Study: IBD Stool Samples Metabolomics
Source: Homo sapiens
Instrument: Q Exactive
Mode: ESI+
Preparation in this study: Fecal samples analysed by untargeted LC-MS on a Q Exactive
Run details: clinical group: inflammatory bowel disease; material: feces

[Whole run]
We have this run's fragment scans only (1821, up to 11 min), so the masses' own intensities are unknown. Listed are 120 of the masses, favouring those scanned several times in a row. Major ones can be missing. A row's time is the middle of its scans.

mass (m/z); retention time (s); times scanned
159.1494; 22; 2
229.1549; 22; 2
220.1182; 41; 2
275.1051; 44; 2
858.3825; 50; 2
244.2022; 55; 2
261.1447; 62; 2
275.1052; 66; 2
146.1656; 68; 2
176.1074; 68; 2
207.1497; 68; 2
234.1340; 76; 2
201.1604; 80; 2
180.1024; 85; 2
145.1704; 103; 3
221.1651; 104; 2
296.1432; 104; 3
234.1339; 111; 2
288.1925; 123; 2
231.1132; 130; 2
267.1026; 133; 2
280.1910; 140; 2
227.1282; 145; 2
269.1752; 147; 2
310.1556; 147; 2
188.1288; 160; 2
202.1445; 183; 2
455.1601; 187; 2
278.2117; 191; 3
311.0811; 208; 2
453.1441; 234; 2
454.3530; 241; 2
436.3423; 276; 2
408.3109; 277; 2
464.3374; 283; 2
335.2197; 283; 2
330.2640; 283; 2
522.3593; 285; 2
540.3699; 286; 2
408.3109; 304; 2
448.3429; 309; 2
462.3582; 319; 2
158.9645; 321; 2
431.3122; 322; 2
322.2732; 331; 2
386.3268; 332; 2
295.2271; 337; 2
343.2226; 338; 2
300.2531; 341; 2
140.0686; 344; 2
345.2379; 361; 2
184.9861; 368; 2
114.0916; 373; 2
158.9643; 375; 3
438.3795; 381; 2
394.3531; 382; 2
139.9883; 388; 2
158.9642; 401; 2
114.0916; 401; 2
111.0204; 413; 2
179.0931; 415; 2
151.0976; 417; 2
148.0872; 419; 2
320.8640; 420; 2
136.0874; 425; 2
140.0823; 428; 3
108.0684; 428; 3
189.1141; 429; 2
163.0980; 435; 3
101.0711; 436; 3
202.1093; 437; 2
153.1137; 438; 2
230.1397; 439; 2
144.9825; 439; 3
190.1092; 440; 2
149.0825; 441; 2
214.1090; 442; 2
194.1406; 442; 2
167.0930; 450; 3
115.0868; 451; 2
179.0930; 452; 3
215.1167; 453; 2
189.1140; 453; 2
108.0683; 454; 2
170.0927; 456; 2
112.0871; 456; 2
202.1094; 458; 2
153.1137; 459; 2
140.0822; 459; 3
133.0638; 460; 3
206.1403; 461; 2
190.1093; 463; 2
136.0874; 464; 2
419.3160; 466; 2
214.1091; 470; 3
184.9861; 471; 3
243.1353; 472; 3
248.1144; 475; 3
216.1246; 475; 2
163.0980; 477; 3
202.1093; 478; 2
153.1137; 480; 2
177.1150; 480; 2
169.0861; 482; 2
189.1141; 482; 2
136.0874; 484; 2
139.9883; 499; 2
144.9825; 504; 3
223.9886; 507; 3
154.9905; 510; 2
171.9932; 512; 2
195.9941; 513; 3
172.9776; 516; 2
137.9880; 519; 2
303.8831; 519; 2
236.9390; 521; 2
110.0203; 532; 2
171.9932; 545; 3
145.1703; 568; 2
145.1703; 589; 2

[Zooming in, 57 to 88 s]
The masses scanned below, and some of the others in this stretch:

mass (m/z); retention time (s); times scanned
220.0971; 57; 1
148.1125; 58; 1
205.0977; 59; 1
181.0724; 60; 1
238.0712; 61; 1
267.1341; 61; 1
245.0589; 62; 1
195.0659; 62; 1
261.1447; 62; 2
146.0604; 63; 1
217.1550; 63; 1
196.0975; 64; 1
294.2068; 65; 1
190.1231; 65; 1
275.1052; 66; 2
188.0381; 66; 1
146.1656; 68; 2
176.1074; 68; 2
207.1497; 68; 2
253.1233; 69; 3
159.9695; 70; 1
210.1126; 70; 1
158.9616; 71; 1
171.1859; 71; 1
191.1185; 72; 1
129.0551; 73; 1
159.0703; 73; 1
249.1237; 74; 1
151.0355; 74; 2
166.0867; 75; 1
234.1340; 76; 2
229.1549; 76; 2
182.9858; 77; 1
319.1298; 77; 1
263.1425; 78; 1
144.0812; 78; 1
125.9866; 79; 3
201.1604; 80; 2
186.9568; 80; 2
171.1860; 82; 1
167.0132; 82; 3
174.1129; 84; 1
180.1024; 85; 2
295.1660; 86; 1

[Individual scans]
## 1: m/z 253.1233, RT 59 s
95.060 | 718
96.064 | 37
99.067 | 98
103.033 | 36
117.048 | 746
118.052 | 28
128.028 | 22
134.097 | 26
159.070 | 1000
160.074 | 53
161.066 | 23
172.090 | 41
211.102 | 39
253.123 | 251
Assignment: Fragment formulas: 172.090 C7H14N3S+, 159.070 C5H11N4S+, 117.048 C4H9N2S+, 95.060 C5H7N2+. [M+H]+ of C10H16N6S; best candidate, uncertain: CN=C(NC#N)NCCSCC1N=CN=C1C. Likely class: Azoles.
Chance of each structure for C10H16N6S [M+H]+:
CN=C(NC#N)NCCSCC1N=CN=C1C (56%)
CN=C(NC#N)NCCSCCc1cnc[nH]1 (5%)
other (39%)

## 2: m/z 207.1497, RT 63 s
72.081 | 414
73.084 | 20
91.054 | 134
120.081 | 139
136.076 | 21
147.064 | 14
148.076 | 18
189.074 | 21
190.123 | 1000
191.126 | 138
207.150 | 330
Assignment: Assigned product ions: 190.123 C12H16NO+, 120.081 C8H10N+, 72.081 C4H10N+. Likely formula C12H18N2O ([M+H]+, ion C12H19N2O+). Likely class: Benzene and substituted derivatives.
Chance of each structure for C12H18N2O [M+H]+:
N-(4-aminobutyl)-2-phenylacetamide, NCCCCNC(=O)Cc1ccccc1 (in silico) (22%)
other (78%)

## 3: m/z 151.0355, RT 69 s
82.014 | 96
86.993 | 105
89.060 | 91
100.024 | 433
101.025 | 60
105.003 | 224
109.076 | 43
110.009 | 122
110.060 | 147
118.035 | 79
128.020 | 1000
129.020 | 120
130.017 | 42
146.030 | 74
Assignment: Likely magnesium adduct ion: MgC5H7N2O2+.

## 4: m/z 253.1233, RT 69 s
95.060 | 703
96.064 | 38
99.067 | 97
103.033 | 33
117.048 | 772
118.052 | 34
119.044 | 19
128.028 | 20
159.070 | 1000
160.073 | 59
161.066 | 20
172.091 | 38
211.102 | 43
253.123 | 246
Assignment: Fragments: 211.102 C9H15N4S+, 159.070 C5H11N4S+, 117.048 C4H9N2S+, 95.060 C5H7N2+. [M+H]+ of C10H16N6S; best candidate, uncertain: CN=C(NC#N)NCCSCC1N=CN=C1C. Likely class: Azoles.
Chance of each structure for C10H16N6S [M+H]+:
CN=C(NC#N)NCCSCC1N=CN=C1C (56%)
CN=C(NC#N)NCCSCCc1cnc[nH]1 (5%)
other (39%)

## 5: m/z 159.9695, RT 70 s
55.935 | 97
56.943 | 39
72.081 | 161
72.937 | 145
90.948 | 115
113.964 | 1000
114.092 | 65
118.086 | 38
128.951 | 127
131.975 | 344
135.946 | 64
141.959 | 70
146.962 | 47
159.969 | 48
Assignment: Likely inorganic or metal-containing ion.

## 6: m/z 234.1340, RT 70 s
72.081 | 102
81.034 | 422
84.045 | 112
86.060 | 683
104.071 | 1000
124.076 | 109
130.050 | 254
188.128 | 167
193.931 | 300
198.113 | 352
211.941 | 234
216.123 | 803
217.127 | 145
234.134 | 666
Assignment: Losses from the precursor: H2O to 216.123, 2 H2O to 198.113, CH2O2 to 188.128, C6H10O5 to 72.081. Peaks explained: 216.123 C10H18NO4+, 104.071 C4H10NO2+, 86.060 C4H8NO+, 81.034 C5H5O+. Tentatively Hopantenic acid, CC(C)(CO)C(O)C(=O)NCCCC(=O)O or a related isomer (C10H19NO5, [M+H]+).
Chance of each structure for C10H19NO5 [M+H]+:
Hopantenic acid, CC(C)(CO)C(O)C(=O)NCCCC(=O)O (33%)
CC(CNC(=O)C(O)C(C)(C)CO)C(=O)O (29%)
CC(CC(=O)O)NC(=O)C(O)C(C)(C)CO (3%)
other (35%)

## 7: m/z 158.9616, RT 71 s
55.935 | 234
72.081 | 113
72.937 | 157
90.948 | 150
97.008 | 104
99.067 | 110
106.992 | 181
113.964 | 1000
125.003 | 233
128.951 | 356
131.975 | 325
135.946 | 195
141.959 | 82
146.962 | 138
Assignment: Likely salt cluster ion.

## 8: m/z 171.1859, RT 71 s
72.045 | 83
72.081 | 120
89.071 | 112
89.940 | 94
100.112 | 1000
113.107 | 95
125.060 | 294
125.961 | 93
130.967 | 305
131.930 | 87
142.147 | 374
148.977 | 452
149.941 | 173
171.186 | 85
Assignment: Assigned ions: 113.107 C6H13N2+, 100.112 C6H14N+, 72.081 C4H10N+. Likely formula C10H22N2 ([M+H]+, ion C10H23N2+).
Chance of each structure for C10H22N2 [M+H]+:
N,N,N',N'-tetraethylethene-1,2-diamine, CCN(C=CN(CC)CC)CC (17%)
other (83%)

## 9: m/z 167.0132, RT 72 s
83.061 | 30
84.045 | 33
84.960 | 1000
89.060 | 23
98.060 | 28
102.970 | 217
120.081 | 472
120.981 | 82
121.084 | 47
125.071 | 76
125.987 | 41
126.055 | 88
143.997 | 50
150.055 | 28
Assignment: Likely calcium adduct ion: CaC5H7N2O2+.

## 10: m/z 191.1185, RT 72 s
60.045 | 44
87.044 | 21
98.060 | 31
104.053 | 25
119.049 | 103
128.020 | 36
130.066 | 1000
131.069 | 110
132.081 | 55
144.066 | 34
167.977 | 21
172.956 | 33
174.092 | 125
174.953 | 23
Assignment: Losses from the precursor: NH3 to 174.092. Peaks explained: 174.092 C11H12NO+, 132.081 C9H10N+, 130.066 C9H8N+, 119.049 C8H7O+. [M+H]+ of C11H14N2O, probably Tryptophanol, NC(CO)Cc1c[nH]c2ccccc12.
Chance of each structure for C11H14N2O [M+H]+:
Tryptophanol, NC(CO)Cc1c[nH]c2ccccc12 (71%)
other (29%)

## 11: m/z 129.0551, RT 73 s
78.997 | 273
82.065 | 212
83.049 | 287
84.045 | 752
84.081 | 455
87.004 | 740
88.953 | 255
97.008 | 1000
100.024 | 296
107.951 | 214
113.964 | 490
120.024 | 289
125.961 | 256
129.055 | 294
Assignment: Losses from the precursor: CH2O2 to 83.049. Fragments with one fitting formula: 84.045 C4H6NO+, 83.049 C5H7O+. Commonly read as 84.045 (glutamate or glutamine fragment), though other structures fit.

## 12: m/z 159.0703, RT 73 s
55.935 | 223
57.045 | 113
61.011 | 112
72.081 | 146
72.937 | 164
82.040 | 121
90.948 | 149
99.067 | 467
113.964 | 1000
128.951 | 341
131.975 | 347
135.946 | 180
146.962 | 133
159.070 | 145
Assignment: Fragments: 82.040 C3H4N3+, 72.081 C4H10N+, 61.011 C2H5S+, 57.045 C2H5N2+. Likely formula C5H10N4S ([M+H]+, ion C5H11N4S+). Some main peaks are unassigned, so the spectrum may be mixed.

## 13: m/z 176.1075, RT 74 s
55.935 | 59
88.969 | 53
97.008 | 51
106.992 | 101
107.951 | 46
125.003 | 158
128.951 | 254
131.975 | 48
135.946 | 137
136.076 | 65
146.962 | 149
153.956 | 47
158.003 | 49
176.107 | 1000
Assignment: The ion is C11H14NO+. This scan alone may not settle the call.

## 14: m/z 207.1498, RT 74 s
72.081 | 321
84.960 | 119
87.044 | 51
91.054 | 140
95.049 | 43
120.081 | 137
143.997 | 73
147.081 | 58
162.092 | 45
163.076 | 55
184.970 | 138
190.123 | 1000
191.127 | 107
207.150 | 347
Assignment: Assigned product ions: 190.123 C12H16NO+, 162.092 C10H12NO+, 147.081 C10H11O+, 120.081 C8H10N+, 91.054 C7H7+, 72.081 C4H10N+. Likely formula C12H18N2O ([M+H]+, ion C12H19N2O+). Likely class: Benzene and substituted derivatives.
Chance of each structure for C12H18N2O [M+H]+:
N-(4-aminobutyl)-2-phenylacetamide, NCCCCNC(=O)Cc1ccccc1 (in silico) (22%)
other (78%)

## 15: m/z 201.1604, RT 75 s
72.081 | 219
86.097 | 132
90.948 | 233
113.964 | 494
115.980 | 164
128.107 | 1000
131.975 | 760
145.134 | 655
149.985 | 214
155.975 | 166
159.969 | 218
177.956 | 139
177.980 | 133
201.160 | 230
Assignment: [M+H]+ of C10H20N2O2; best candidate, uncertain: N-[4-(propanoylamino)butyl]propanamide, CCC(=O)NCCCCNC(=O)CC. Some main peaks are unassigned, so the spectrum may be mixed.

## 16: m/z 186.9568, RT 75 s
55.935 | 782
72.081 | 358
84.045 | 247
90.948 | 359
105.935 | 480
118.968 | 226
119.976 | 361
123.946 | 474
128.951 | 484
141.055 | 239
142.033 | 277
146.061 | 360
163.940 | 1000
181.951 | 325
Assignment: Likely inorganic or metal-containing ion.

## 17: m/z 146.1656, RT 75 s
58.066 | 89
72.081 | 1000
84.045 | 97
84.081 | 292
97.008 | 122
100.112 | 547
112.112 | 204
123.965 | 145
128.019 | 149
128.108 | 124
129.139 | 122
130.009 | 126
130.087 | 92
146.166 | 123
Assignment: Losses from the precursor: NH3 to 129.139. Assigned product ions: 129.139 C7H17N2+, 100.112 C6H14N+, 72.081 C4H10N+. [M+H]+ of C7H19N3, probably spermidine, NCCCCNCCCN. Likely class: Organonitrogen compounds.
Chance of each structure for C7H19N3 [M+H]+:
spermidine, NCCCCNCCCN (73%)
other (27%)

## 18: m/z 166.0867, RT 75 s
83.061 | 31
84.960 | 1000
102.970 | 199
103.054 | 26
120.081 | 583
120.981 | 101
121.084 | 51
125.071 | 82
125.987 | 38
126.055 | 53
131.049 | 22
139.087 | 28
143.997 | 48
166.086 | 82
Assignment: Losses from the precursor: CH2O2 to 120.081. Fragments: 126.055 C6H8NO2+, 120.081 C8H10N+. The ion is C9H12NO2+. Some main peaks are unassigned, so the spectrum may be mixed.

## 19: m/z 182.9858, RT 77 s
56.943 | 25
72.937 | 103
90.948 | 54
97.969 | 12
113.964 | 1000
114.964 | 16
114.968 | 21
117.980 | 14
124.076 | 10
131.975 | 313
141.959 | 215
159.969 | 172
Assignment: Likely inorganic or metal-containing ion.

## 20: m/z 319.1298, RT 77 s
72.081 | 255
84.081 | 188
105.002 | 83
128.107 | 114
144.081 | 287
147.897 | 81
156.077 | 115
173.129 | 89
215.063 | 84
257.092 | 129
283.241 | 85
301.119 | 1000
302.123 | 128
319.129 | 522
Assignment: Losses from the precursor: H2O to 301.119. Tentative composition C16H19N2O5+. This scan alone may not settle the call.
Chance of each structure for C16H18N2O5 [M+H]+:
OCc1cc2c([nH]c3ccccc32)c(C(O)C(O)C(O)CO)n1 (7%)
1-(1H-perimidin-2-yl)pentane-1,2,3,4,5-pentol, OCC(O)C(O)C(O)C(O)C1=Nc2cccc3cccc(c23)N1 (3%)
other (90%)

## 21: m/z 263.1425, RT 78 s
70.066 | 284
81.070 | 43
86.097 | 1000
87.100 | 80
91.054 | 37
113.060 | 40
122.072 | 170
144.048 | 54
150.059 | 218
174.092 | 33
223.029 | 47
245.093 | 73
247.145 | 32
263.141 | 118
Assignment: Peaks explained: 86.097 C5H12N+, 70.066 C4H8N+. [M+H]+ of C11H22N2O3S; probably Leu-met, CSCCC(NC(=O)C(N)CC(C)C)C(=O)O or a near isomer. Likely class: Carboxylic acids and derivatives.
Chance of each structure for C11H22N2O3S [M+H]+:
Leu-met, CSCCC(NC(=O)C(N)CC(C)C)C(=O)O (42%)
H-Ile-Met-OH, CCC(C)C(N)C(=O)NC(CCSC)C(=O)O (8%)
other (50%)

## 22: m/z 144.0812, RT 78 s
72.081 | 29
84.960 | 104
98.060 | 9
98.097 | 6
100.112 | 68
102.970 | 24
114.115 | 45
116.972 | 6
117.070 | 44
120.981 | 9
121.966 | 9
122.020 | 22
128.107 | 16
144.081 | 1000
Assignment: Losses from the precursor: HCN to 117.070. Fragments with one fitting formula: 117.070 C9H9+.

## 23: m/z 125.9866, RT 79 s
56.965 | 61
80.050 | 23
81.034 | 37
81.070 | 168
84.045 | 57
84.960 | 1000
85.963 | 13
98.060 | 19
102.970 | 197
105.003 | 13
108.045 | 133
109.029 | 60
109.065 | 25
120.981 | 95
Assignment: Likely calcium adduct ion: CaC3H4NO2+.

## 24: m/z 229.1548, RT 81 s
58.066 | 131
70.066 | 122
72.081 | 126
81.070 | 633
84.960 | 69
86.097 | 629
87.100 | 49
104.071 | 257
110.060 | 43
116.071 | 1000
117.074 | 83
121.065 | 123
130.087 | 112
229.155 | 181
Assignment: Peaks explained: 116.071 C5H10NO2+, 81.070 C6H9+. The ion is C11H21N2O3+. Likely class: Carboxylic acids and derivatives.
Chance of each structure for C11H20N2O3 [M+H]+:
Leucylproline, CC(C)CC(N)C(=O)N1CCCC1C(=O)O (10%)
H-Ile-Pro-OH, CCC(C)C(N)C(=O)N1CCCC1C(=O)O (8%)
other (82%)

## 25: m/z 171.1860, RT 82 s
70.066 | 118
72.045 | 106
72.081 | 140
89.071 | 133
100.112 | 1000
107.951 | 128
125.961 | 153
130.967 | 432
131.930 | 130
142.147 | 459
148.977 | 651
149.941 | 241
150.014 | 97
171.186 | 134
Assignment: The ion is C10H23N2+. This scan alone may not settle the call.

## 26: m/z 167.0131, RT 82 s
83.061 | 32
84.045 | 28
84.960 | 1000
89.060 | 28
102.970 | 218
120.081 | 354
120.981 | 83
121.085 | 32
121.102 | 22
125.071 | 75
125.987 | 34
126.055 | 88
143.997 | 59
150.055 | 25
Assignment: Likely calcium adduct ion: CaC5H7N2O2+.

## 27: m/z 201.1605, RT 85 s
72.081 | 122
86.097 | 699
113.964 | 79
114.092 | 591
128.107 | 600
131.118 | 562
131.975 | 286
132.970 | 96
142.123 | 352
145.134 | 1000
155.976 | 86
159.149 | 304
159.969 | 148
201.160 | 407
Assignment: Fragment formulas: 145.134 C7H17N2O+, 128.107 C7H14NO+, 114.092 C6H12NO+, 86.097 C5H12N+. Likely formula C10H20N2O2 ([M+H]+, ion C10H21N2O2+).

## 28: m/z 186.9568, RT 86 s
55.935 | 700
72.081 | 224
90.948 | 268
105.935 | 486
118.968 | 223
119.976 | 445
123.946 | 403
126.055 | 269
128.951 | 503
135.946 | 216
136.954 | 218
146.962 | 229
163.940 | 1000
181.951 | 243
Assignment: Likely inorganic or metal-containing ion.

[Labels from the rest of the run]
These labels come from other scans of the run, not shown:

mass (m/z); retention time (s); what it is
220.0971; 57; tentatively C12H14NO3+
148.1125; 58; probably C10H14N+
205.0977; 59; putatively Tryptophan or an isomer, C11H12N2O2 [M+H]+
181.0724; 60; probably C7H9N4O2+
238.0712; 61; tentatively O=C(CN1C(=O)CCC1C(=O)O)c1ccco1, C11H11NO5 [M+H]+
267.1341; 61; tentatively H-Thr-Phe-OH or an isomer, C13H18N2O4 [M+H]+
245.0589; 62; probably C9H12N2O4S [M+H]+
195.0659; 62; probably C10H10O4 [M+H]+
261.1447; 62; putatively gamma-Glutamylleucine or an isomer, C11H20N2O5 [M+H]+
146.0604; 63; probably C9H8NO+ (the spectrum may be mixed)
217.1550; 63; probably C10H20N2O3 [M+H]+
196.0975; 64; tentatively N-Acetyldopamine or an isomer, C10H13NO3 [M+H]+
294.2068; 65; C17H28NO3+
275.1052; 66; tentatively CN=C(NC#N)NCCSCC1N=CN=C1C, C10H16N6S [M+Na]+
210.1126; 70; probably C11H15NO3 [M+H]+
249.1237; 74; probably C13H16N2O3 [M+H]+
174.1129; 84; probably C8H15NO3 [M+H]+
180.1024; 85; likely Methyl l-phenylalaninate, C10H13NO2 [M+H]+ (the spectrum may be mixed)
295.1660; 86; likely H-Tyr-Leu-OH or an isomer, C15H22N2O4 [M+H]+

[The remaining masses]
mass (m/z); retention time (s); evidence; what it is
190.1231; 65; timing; probably [M+H-NH3]+ of the molecule that gives 207.1497 (C12H18N2O)
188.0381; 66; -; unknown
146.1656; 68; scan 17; likely spermidine, C7H19N3 [M+H]+
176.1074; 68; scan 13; probably C11H14NO+
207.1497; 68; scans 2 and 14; probably C12H18N2O [M+H]+
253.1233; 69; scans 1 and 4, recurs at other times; tentatively CN=C(NC#N)NCCSCC1N=CN=C1C, C10H16N6S [M+H]+ (perhaps background, or a peak's tail)
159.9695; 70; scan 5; probably an inorganic or metal-containing ion
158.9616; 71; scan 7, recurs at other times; probably a salt cluster ion (perhaps background, or a peak's tail)
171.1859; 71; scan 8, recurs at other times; probably C10H22N2 [M+H]+ (perhaps background, or a peak's tail)
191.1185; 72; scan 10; likely Tryptophanol, C11H14N2O [M+H]+
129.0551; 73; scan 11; unknown
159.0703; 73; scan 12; probably C5H10N4S [M+H]+ (the spectrum may be mixed)
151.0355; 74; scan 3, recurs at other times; probably a magnesium adduct ion (perhaps background, or a peak's tail)
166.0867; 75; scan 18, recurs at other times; probably C9H12NO2+ (the spectrum may be mixed) (perhaps background, or a peak's tail)
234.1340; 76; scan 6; tentatively Hopantenic acid or an isomer, C10H19NO5 [M+H]+
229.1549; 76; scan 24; C11H21N2O3+
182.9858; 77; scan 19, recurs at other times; probably an inorganic or metal-containing ion (perhaps background, or a peak's tail)
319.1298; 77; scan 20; tentatively C16H19N2O5+
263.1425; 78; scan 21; likely Leu-met or an isomer, C11H22N2O3S [M+H]+
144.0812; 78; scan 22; unknown
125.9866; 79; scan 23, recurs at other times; probably a calcium adduct ion (perhaps background, or a peak's tail)
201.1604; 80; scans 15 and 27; tentatively N-[4-(propanoylamino)butyl]propanamide, C10H20N2O2 [M+H]+ (the spectrum may be mixed)
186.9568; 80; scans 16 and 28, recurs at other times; probably an inorganic or metal-containing ion (perhaps background, or a peak's tail)
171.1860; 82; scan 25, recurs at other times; probably C10H23N2+ (perhaps background, or a peak's tail)
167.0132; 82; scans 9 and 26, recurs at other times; probably a calcium adduct ion (perhaps background, or a peak's tail)

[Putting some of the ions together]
- At 68 s, 2 masses probably come from one molecule, C12H18N2O: 207.1497 [M+H]+ and 190.1231 [M+H-NH3]+.